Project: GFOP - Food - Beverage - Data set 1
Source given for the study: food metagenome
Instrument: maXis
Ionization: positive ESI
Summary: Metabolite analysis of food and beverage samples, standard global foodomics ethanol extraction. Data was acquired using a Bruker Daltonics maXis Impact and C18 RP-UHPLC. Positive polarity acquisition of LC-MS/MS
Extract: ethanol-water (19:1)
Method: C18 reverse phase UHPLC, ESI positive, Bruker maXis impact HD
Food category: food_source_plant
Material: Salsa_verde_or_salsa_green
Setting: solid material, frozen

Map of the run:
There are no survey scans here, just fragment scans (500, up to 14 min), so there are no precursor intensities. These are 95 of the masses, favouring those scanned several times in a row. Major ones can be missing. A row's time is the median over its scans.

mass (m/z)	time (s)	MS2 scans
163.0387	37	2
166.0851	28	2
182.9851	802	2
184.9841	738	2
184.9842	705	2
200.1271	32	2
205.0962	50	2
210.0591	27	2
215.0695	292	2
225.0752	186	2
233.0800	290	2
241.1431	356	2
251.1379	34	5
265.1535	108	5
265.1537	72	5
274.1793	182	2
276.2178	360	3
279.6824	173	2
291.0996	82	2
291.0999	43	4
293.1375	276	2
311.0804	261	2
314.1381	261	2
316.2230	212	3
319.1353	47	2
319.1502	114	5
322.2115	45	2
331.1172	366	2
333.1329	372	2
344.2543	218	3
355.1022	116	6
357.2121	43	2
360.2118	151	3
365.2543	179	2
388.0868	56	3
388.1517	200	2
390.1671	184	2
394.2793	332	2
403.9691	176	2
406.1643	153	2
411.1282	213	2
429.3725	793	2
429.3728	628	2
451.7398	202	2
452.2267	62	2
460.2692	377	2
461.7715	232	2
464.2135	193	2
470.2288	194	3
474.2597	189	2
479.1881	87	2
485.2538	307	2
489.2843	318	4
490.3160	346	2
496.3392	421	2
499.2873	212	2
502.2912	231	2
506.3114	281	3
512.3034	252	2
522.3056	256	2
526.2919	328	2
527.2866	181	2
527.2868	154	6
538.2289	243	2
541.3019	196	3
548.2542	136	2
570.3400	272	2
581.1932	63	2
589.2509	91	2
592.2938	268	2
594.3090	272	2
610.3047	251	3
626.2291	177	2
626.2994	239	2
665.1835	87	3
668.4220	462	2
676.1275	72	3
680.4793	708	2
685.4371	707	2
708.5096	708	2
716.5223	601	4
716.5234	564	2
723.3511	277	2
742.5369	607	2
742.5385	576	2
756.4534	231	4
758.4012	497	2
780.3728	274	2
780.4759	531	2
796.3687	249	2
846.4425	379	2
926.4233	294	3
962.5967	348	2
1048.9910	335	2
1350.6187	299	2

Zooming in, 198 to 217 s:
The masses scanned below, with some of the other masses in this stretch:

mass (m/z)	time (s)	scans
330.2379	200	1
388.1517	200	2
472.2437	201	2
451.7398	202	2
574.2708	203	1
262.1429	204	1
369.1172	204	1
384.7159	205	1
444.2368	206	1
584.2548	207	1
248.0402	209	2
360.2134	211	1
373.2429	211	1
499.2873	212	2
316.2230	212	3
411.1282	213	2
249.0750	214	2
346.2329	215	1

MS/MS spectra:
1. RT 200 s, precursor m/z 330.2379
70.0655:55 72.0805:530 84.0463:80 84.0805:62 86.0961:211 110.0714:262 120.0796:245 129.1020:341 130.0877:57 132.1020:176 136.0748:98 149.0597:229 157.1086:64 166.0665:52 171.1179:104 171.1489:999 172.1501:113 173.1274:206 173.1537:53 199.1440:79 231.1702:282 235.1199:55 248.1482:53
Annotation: Ion C16H32N3O4+, likely [M+H]+ of C16H31N3O4; structure open. This scan alone may not settle the call. Confidence 0.74.
Candidates for C16H31N3O4 [M+H]+, with the chance of each:
- Val-Val-Ile, CCC(C)C(NC(=O)C(NC(=O)C(N)C(C)C)C(C)C)C(=O)O 15%
- Val-Val-Leu, CC(C)CC(NC(=O)C(NC(=O)C(N)C(C)C)C(C)C)C(=O)O 3%
- none of these 82%
Peak assignments:
- 70.0655 C4H8N+
- 72.0805 C4H10N+
- 84.0805 C5H10N+
- 86.0961 C5H12N+
- 110.0714 C5H8N3+
- 120.0796 C8H10N+
- 129.1020 C6H13N2O+
- 132.1020 C6H14NO2+ (loss of C10H18N2O2)
- 136.0748 C8H10NO+
- 149.0597 C9H9O2+
- 171.1489 C9H19N2O+ (loss of C7H13NO3)
- 173.1274 C8H17N2O2+ (loss of C8H15NO2)
- 199.1440 C10H19N2O2+ (loss of C6H13NO2)
- 231.1702 C11H23N2O3+ (loss of C5H9NO)

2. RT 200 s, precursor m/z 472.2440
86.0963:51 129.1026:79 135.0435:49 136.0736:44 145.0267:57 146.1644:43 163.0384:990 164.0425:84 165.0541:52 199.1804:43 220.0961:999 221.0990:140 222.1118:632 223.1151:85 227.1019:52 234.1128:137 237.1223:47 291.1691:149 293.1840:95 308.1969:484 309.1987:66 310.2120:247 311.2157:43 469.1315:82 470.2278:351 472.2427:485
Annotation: Tentatively O=C(C=Cc1ccc(O)c(O)c1)NCCCCNCCCNC(=O)CCc1ccc(O)c(O)c1 (C25H33N3O6, [M+H]+). Confidence 0.65.
Candidates for C25H33N3O6 [M+H]+, with the chance of each:
- O=C(C=Cc1ccc(O)c(O)c1)NCCCCNCCCNC(=O)CCc1ccc(O)c(O)c1 65%
- none of these 35%
Peak assignments:
- 86.0963 C5H12N+
- 129.1026 C6H13N2O+
- 135.0435 C8H7O2+
- 145.0267 C9H5O2+
- 146.1644 C7H20N3+
- 163.0384 C9H7O3+
- 165.0541 C9H9O3+
- 199.1804 C11H23N2O+
- 220.0961 C12H14NO3+
- 222.1118 C12H16NO3+
- 227.1019 C10H15N2O4+
- 234.1128 C13H16NO3+
- 237.1223 C12H17N2O3+
- 291.1691 C16H23N2O3+ (loss of C9H11NO3)
- 293.1840 C16H25N2O3+ (loss of C9H9NO3)
- 310.2120 C16H28N3O3+ (loss of C9H6O3)
- 472.2427 precursor

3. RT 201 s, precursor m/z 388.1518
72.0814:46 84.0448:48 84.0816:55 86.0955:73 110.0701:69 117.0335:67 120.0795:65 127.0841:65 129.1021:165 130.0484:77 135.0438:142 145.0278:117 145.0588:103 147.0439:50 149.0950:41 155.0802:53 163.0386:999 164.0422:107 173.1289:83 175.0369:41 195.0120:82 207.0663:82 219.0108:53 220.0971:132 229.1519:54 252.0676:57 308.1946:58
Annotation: Small ions: 129.1021 C6H13N2O+, 120.0795 C8H10N+, 110.0701 C5H8N3+, 86.0955 C5H12N+. No formula scored well. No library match.

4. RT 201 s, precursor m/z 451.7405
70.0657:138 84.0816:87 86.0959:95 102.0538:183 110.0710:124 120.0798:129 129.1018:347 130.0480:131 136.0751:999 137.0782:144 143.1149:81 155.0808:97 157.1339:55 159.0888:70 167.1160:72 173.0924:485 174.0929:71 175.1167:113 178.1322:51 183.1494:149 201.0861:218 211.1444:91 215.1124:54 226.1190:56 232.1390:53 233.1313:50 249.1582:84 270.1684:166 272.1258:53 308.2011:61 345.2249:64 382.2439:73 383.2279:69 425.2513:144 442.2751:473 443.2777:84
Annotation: Small ions: 120.0798 C8H10N+, 102.0538 C4H8NO2+, 86.0959 C5H12N+, 70.0657 C4H8N+. No formula scored well. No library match.

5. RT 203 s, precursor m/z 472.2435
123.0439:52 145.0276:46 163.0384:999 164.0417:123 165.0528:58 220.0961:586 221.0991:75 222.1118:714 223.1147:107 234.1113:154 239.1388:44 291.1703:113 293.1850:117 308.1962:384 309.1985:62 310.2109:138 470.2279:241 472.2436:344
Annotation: Tentatively O=C(C=Cc1ccc(O)c(O)c1)NCCCCNCCCNC(=O)CCc1ccc(O)c(O)c1 (C25H33N3O6, [M+H]+). Confidence 0.67.
Candidates for C25H33N3O6 [M+H]+, with the chance of each:
- O=C(C=Cc1ccc(O)c(O)c1)NCCCCNCCCNC(=O)CCc1ccc(O)c(O)c1 67%
- none of these 33%
Peak assignments:
- 123.0439 C7H7O2+
- 145.0276 C9H5O2+
- 163.0384 C9H7O3+
- 165.0528 C9H9O3+
- 220.0961 C12H14NO3+
- 222.1118 C12H16NO3+
- 234.1113 C13H16NO3+
- 239.1388 C12H19N2O3+
- 291.1703 C16H23N2O3+ (loss of C9H11NO3)
- 293.1850 C16H25N2O3+ (loss of C9H9NO3)
- 308.1962 C16H26N3O3+ (loss of C9H8O3)
- 310.2109 C16H28N3O3+ (loss of C9H6O3)
- 472.2436 precursor

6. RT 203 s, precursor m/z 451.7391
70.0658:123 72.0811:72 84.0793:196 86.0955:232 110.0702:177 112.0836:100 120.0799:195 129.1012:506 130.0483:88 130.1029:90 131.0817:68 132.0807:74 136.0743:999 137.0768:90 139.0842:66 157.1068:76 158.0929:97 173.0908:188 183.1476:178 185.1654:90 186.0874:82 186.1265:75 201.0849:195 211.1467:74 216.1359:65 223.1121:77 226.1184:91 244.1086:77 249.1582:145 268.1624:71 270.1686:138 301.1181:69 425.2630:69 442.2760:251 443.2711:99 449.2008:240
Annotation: Small ions: 173.0908 C7H13N2O3+, 157.1068 C6H13N4O+, 132.0807 C9H10N+, 120.0799 C8H10N+, 110.0702 C5H8N3+, 86.0955 C5H12N+, 84.0793 C5H10N+, 72.0811 C4H10N+, 70.0658 C4H8N+. Possible markers: 120.0799 (phenylalanine immonium), 110.0702 (histidine immonium), 86.0955 (leucine or isoleucine immonium). No formula scored well. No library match.

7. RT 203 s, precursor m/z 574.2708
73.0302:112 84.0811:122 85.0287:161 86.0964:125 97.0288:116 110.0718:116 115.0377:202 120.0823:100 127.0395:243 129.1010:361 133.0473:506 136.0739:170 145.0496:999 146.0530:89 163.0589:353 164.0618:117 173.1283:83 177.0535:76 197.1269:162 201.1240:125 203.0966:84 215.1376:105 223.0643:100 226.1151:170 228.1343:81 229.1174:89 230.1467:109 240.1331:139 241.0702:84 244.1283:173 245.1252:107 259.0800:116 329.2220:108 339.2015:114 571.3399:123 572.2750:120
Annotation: Best ion formula, uncertain: C23H44NO15+. Confidence 0.55.
Candidates for C23H40O15 [M+NH4]+, with the chance of each:
- CCC=CCCOC1OC(COC2OCC(O)C(O)C2O)C(O)C(O)C1OC1OC(CO)C(O)C(O)C1O 8%
- CCC=CCCOC1OC(CO)C(O)C(OC2OC(CO)C(O)C(O)C2O)C1OC1OCC(O)C(O)C1O 6%
- none of these 86%
Peak assignments:
- 85.0287 C4H5O2+
- 97.0288 C5H5O2+
- 115.0377 C5H7O3+
- 145.0496 C6H9O4+
- 163.0589 C6H11O5+
- 177.0535 C10H9O3+
- 240.1331 C13H20O4+•
- 241.0702 C11H13O6+
- 259.0800 C11H15O7+
- 339.2015 C15H31O8+

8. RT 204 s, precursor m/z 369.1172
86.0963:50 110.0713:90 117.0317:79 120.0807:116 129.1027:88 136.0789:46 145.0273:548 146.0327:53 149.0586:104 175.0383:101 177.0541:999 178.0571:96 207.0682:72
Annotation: Small ions: 129.1027 C6H13N2O+, 120.0807 C8H10N+. No formula scored well. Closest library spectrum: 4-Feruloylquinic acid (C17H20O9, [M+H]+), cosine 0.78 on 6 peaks; too weak to name it.

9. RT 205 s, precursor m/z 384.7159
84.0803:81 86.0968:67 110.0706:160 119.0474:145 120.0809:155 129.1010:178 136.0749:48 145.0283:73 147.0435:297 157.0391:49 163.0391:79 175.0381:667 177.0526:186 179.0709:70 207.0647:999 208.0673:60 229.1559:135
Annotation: Small ions: 120.0809 C8H10N+, 86.0968 C5H12N+, 84.0803 C5H10N+. Possible markers: 120.0809 (phenylalanine immonium). No formula scored well. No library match.

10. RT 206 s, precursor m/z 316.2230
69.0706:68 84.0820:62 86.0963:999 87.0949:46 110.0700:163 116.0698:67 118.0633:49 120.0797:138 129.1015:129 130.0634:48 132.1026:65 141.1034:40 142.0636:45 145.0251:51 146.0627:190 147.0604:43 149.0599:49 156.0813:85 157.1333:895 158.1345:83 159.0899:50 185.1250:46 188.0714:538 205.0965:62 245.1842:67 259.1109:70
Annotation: Ion C15H30N3O4+, likely [M+H]+ of C15H29N3O4; structure open. Confidence 0.94.
Candidates for C15H29N3O4 [M+H]+, with the chance of each:
- Leu-Ala-Leu, CC(C)CC(N)C(=O)NC(C)C(=O)NC(CC(C)C)C(=O)O 13%
- Leu-Ala-Ile, CCC(C)C(NC(=O)C(C)NC(=O)C(N)CC(C)C)C(=O)O 4%
- Ile-Ala-Leu, CCC(C)C(N)C(=O)NC(C)C(=O)NC(CC(C)C)C(=O)O 4%
- Ile-Ala-Ile, CCC(C)C(N)C(=O)NC(C)C(=O)NC(C(=O)O)C(C)CC 3%
- none of these 76%
Peak assignments:
- 86.0963 C5H12N+
- 110.0700 C5H8N3+
- 116.0698 C5H10NO2+
- 120.0797 C8H10N+
- 129.1015 C6H13N2O+ (loss of C9H17NO3)
- 130.0634 C9H8N+
- 142.0636 C10H8N+
- 149.0599 C9H9O2+
- 157.1333 C8H17N2O+ (loss of C7H13NO3)
- 159.0899 C10H11N2+
- 245.1842 C12H25N2O3+ (loss of C3H5NO)

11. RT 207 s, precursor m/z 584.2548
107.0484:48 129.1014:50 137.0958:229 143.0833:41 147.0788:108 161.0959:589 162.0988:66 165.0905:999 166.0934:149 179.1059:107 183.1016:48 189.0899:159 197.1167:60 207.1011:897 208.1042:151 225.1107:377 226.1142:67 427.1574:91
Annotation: Ion C24H42NO15+, likely [M+NH4]+ of C24H38O15; structure open. Confidence 0.98.
Peak assignments:
- 107.0484 C7H7O+
- 137.0958 C9H13O+
- 147.0788 C10H11O+
- 161.0959 C11H13O+
- 165.0905 C10H13O2+
- 179.1059 C11H15O2+
- 183.1016 C10H15O3+
- 189.0899 C12H13O2+
- 197.1167 C11H17O3+
- 207.1011 C12H15O3+
- 225.1107 C12H17O4+

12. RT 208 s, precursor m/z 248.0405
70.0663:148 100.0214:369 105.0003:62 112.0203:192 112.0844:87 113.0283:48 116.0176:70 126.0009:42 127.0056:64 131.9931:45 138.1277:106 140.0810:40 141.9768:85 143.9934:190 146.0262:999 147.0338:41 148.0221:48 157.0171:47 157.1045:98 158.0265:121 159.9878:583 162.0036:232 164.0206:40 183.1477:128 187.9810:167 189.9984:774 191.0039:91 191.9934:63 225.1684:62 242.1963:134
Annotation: Ranked ion formulas (unconfirmed): C9H14NO3S2+ 0.14. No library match.

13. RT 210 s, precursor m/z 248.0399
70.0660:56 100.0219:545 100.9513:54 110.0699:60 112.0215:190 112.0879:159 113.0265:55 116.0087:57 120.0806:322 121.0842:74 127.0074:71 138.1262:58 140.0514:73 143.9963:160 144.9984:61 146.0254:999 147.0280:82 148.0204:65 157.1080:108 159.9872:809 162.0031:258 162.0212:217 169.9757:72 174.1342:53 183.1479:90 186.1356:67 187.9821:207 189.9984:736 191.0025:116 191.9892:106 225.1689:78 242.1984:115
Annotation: Ranked ion formulas (unconfirmed): C9H14NO3S2+ 0.17. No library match.

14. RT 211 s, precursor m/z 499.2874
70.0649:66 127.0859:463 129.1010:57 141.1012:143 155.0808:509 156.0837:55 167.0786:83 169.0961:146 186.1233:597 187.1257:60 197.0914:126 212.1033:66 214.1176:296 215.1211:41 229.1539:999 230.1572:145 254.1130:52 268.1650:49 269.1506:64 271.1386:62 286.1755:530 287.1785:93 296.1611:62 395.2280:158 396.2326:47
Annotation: Ion C22H39N6O7+, likely [M+H]+ of C22H38N6O7; structure open. Confidence 0.97. Class: Polypeptides.
Candidates for C22H38N6O7 [M+H]+, with the chance of each:
- CC(C)CC(NC(=O)C1CCCN1C(=O)CNC(=O)C(NC(=O)C(N)CC(N)=O)C(C)C)C(=O)O (in silico) 7%
- CCC(C)C(NC(=O)C1CCCN1C(=O)CNC(=O)C(NC(=O)C(N)CC(N)=O)C(C)C)C(=O)O (in silico) 7%
- none of these 86%
Peak assignments:
- 70.0649 C4H8N+
- 127.0859 C6H11N2O+
- 129.1010 C6H13N2O+
- 141.1012 C7H13N2O+
- 155.0808 C7H11N2O2+
- 169.0961 C8H13N2O2+
- 186.1233 C8H16N3O2+
- 197.0914 C9H13N2O3+
- 214.1176 C9H16N3O3+
- 229.1539 C11H21N2O3+
- 254.1130 C11H16N3O4+
- 268.1650 C13H22N3O3+
- 271.1386 C11H19N4O4+
- 286.1755 C13H24N3O4+
- 395.2280 C19H31N4O5+ (loss of C3H8N2O2)

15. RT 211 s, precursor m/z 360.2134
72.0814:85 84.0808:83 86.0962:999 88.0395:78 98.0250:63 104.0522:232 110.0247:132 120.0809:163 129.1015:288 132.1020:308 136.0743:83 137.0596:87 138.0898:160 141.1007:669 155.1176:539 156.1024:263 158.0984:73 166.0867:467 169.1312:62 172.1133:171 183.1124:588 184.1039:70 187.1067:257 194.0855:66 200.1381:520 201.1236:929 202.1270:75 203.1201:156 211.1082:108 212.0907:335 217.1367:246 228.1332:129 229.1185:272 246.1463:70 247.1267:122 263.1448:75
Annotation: Ion C16H30N3O6+, likely [M+H]+ of C16H29N3O6; structure open. Confidence 0.95.
Candidates for C16H29N3O6 [M+H]+, with the chance of each:
- Asp-Leu-Leu, CC(C)CC(NC(=O)C(CC(C)C)NC(=O)C(N)CC(=O)O)C(=O)O 6%
- Asp-Ile-Leu, CCC(C)C(NC(=O)C(N)CC(=O)O)C(=O)NC(CC(C)C)C(=O)O 4%
- Asp-Ile-Ile, CCC(C)C(NC(=O)C(NC(=O)C(N)CC(=O)O)C(C)CC)C(=O)O 4%
- Asp-Leu-Ile, CCC(C)C(NC(=O)C(CC(C)C)NC(=O)C(N)CC(=O)O)C(=O)O 3%
- none of these 83%
Peak assignments:
- 72.0814 C4H10N+
- 84.0808 C5H10N+
- 86.0962 C5H12N+
- 88.0395 C3H6NO2+
- 120.0809 C8H10N+
- 129.1015 C6H13N2O+
- 132.1020 C6H14NO2+
- 136.0743 C8H10NO+
- 137.0596 C8H9O2+
- 138.0898 C8H12NO+
- 141.1007 C7H13N2O+
- 155.1176 C8H15N2O+
- 183.1124 C9H15N2O2+ (loss of C7H15NO4)
- 187.1067 C8H15N2O3+ (loss of C8H15NO3)
- 200.1381 C9H18N3O2+ (loss of C7H12O4)
- 201.1236 C9H17N2O3+ (loss of C7H13NO3)
- 211.1082 C13H13N3+•
- 212.0907 C10H14NO4+ (loss of C6H16N2O2)
- 228.1332 C10H18N3O3+ (loss of C6H12O3)
- 229.1185 C10H17N2O4+ (loss of C6H13NO2)
- 246.1463 C15H20NO2+
- 247.1267 C10H19N2O5+ (loss of C6H11NO)

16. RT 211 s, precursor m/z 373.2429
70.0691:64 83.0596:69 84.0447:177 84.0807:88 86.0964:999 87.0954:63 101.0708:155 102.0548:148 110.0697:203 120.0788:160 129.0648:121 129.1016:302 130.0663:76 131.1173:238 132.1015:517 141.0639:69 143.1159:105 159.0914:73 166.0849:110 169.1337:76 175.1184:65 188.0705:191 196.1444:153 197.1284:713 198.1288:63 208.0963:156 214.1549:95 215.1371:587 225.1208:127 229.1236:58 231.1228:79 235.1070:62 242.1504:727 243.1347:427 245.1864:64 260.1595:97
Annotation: Ion C17H33N4O5+, likely [M+H]+ of C17H32N4O5; structure open. Confidence 0.87.
Peak assignments:
- 83.0596 C4H7N2+
- 84.0447 C4H6NO+
- 84.0807 C5H10N+
- 86.0964 C5H12N+
- 101.0708 C4H9N2O+
- 102.0548 C4H8NO2+
- 110.0697 C5H8N3+
- 129.0648 C5H9N2O2+
- 129.1016 C6H13N2O+
- 131.1173 C6H15N2O+
- 132.1015 C6H14NO2+
- 159.0914 C10H11N2+
- 166.0849 C9H12NO2+
- 169.1337 C9H17N2O+
- 175.1184 C6H15N4O2+ (loss of C11H18O3)
- 188.0705 C11H10NO2+
- 196.1444 C10H18N3O+ (loss of C7H15NO4)
- 197.1284 C10H17N2O2+ (loss of C7H16N2O3)
- 214.1549 C10H20N3O2+ (loss of C7H13NO3)
- 215.1371 C10H19N2O3+ (loss of C7H14N2O2)
- 225.1208 C11H17N2O3+ (loss of C6H16N2O2)
- 231.1228 C11H19O5+ (loss of C6H14N4)
- 243.1347 C14H17N3O+•
- 245.1864 C12H25N2O3+ (loss of C5H8N2O2)
- 260.1595 C11H22N3O4+ (loss of C6H11NO)

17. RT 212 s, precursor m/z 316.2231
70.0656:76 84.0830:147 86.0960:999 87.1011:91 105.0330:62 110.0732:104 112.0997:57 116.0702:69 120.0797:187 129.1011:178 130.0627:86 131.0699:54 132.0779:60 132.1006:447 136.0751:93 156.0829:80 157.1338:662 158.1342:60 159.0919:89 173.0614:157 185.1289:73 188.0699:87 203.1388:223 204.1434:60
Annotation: Ion C15H30N3O4+, likely [M+H]+ of C15H29N3O4; structure open. Confidence 0.92.
Candidates for C15H29N3O4 [M+H]+, with the chance of each:
- Leu-Ala-Leu, CC(C)CC(N)C(=O)NC(C)C(=O)NC(CC(C)C)C(=O)O 13%
- none of these 87%
Peak assignments:
- 70.0656 C4H8N+
- 86.0960 C5H12N+
- 105.0330 C7H5O+
- 116.0702 C5H10NO2+
- 120.0797 C8H10N+
- 129.1011 C6H13N2O+ (loss of C9H17NO3)
- 131.0699 C6H11O3+ (loss of C9H19N3O)
- 132.1006 C6H14NO2+ (loss of C9H16N2O2)
- 136.0751 C8H10NO+
- 157.1338 C8H17N2O+ (loss of C7H13NO3)
- 159.0919 C10H11N2+
- 203.1388 C9H19N2O3+ (loss of C6H11NO)

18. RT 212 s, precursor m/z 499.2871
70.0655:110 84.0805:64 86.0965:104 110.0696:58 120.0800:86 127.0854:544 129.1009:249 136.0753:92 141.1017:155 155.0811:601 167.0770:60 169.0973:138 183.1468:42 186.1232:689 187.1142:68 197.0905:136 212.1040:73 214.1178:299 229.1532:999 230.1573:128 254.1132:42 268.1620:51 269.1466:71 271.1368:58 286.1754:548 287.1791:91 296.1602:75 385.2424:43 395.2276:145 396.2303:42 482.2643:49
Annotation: Ion C22H39N6O7+, likely [M+H]+ of C22H38N6O7; structure open. Confidence 0.96.
Candidates for C22H38N6O7 [M+H]+, with the chance of each:
- CC(C)CC(NC(=O)C1CCCN1C(=O)CNC(=O)C(NC(=O)C(N)CC(N)=O)C(C)C)C(=O)O (in silico) 7%
- CCC(C)C(NC(=O)C1CCCN1C(=O)CNC(=O)C(NC(=O)C(N)CC(N)=O)C(C)C)C(=O)O (in silico) 7%
- none of these 86%
Peak assignments:
- 70.0655 C4H8N+
- 84.0805 C5H10N+
- 86.0965 C5H12N+
- 120.0800 C8H10N+
- 127.0854 C6H11N2O+
- 129.1009 C6H13N2O+
- 136.0753 C8H10NO+
- 141.1017 C7H13N2O+
- 155.0811 C7H11N2O2+
- 169.0973 C8H13N2O2+
- 186.1232 C8H16N3O2+
- 197.0905 C9H13N2O3+
- 214.1178 C9H16N3O3+
- 229.1532 C11H21N2O3+
- 254.1132 C11H16N3O4+
- 286.1754 C13H24N3O4+
- 385.2424 C18H33N4O5+ (loss of C4H6N2O2)
- 395.2276 C19H31N4O5+ (loss of C3H8N2O2)

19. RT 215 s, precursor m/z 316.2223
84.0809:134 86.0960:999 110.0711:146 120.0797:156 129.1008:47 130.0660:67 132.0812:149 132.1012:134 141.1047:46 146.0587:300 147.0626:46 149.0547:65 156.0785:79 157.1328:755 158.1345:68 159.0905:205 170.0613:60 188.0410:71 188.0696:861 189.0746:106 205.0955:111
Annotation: Ion C15H30N3O4+, likely [M+H]+ of C15H29N3O4; structure open. Confidence 0.96.
Candidates for C15H29N3O4 [M+H]+, with the chance of each:
- Leu-Ala-Leu, CC(C)CC(N)C(=O)NC(C)C(=O)NC(CC(C)C)C(=O)O 13%
- Leu-Ala-Ile, CCC(C)C(NC(=O)C(C)NC(=O)C(N)CC(C)C)C(=O)O 4%
- Ile-Ala-Leu, CCC(C)C(N)C(=O)NC(C)C(=O)NC(CC(C)C)C(=O)O 4%
- Ile-Ala-Ile, CCC(C)C(N)C(=O)NC(C)C(=O)NC(C(=O)O)C(C)CC 3%
- none of these 76%
Peak assignments:
- 84.0809 C5H10N+
- 86.0960 C5H12N+
- 110.0711 C5H8N3+
- 120.0797 C8H10N+
- 129.1008 C6H13N2O+ (loss of C9H17NO3)
- 132.1012 C6H14NO2+ (loss of C9H16N2O2)
- 146.0587 C9H8NO+
- 149.0547 C4H9N2O4+ (loss of C11H21N)
- 157.1328 C8H17N2O+ (loss of C7H13NO3)
- 159.0905 C10H11N2+

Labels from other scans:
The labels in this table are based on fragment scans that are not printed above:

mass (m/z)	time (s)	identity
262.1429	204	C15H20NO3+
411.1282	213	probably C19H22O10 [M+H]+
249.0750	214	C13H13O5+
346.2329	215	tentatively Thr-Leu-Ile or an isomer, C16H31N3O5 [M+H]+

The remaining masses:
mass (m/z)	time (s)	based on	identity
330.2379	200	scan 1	probably C16H31N3O4 [M+H]+
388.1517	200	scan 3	unknown
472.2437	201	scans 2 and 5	tentatively O=C(C=Cc1ccc(O)c(O)c1)NCCCCNCCCNC(=O)CCc1ccc(O)c(O)c1, C25H33N3O6 [M+H]+
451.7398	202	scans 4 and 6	unknown
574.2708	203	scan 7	tentatively C23H44NO15+
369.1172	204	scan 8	unknown
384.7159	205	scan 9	unknown
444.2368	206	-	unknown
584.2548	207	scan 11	probably C24H38O15 [M+NH4]+
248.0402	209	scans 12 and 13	unknown
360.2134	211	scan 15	probably C16H29N3O6 [M+H]+
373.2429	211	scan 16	probably C17H32N4O5 [M+H]+
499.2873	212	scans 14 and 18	probably C22H38N6O7 [M+H]+
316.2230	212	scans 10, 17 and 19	probably C15H29N3O4 [M+H]+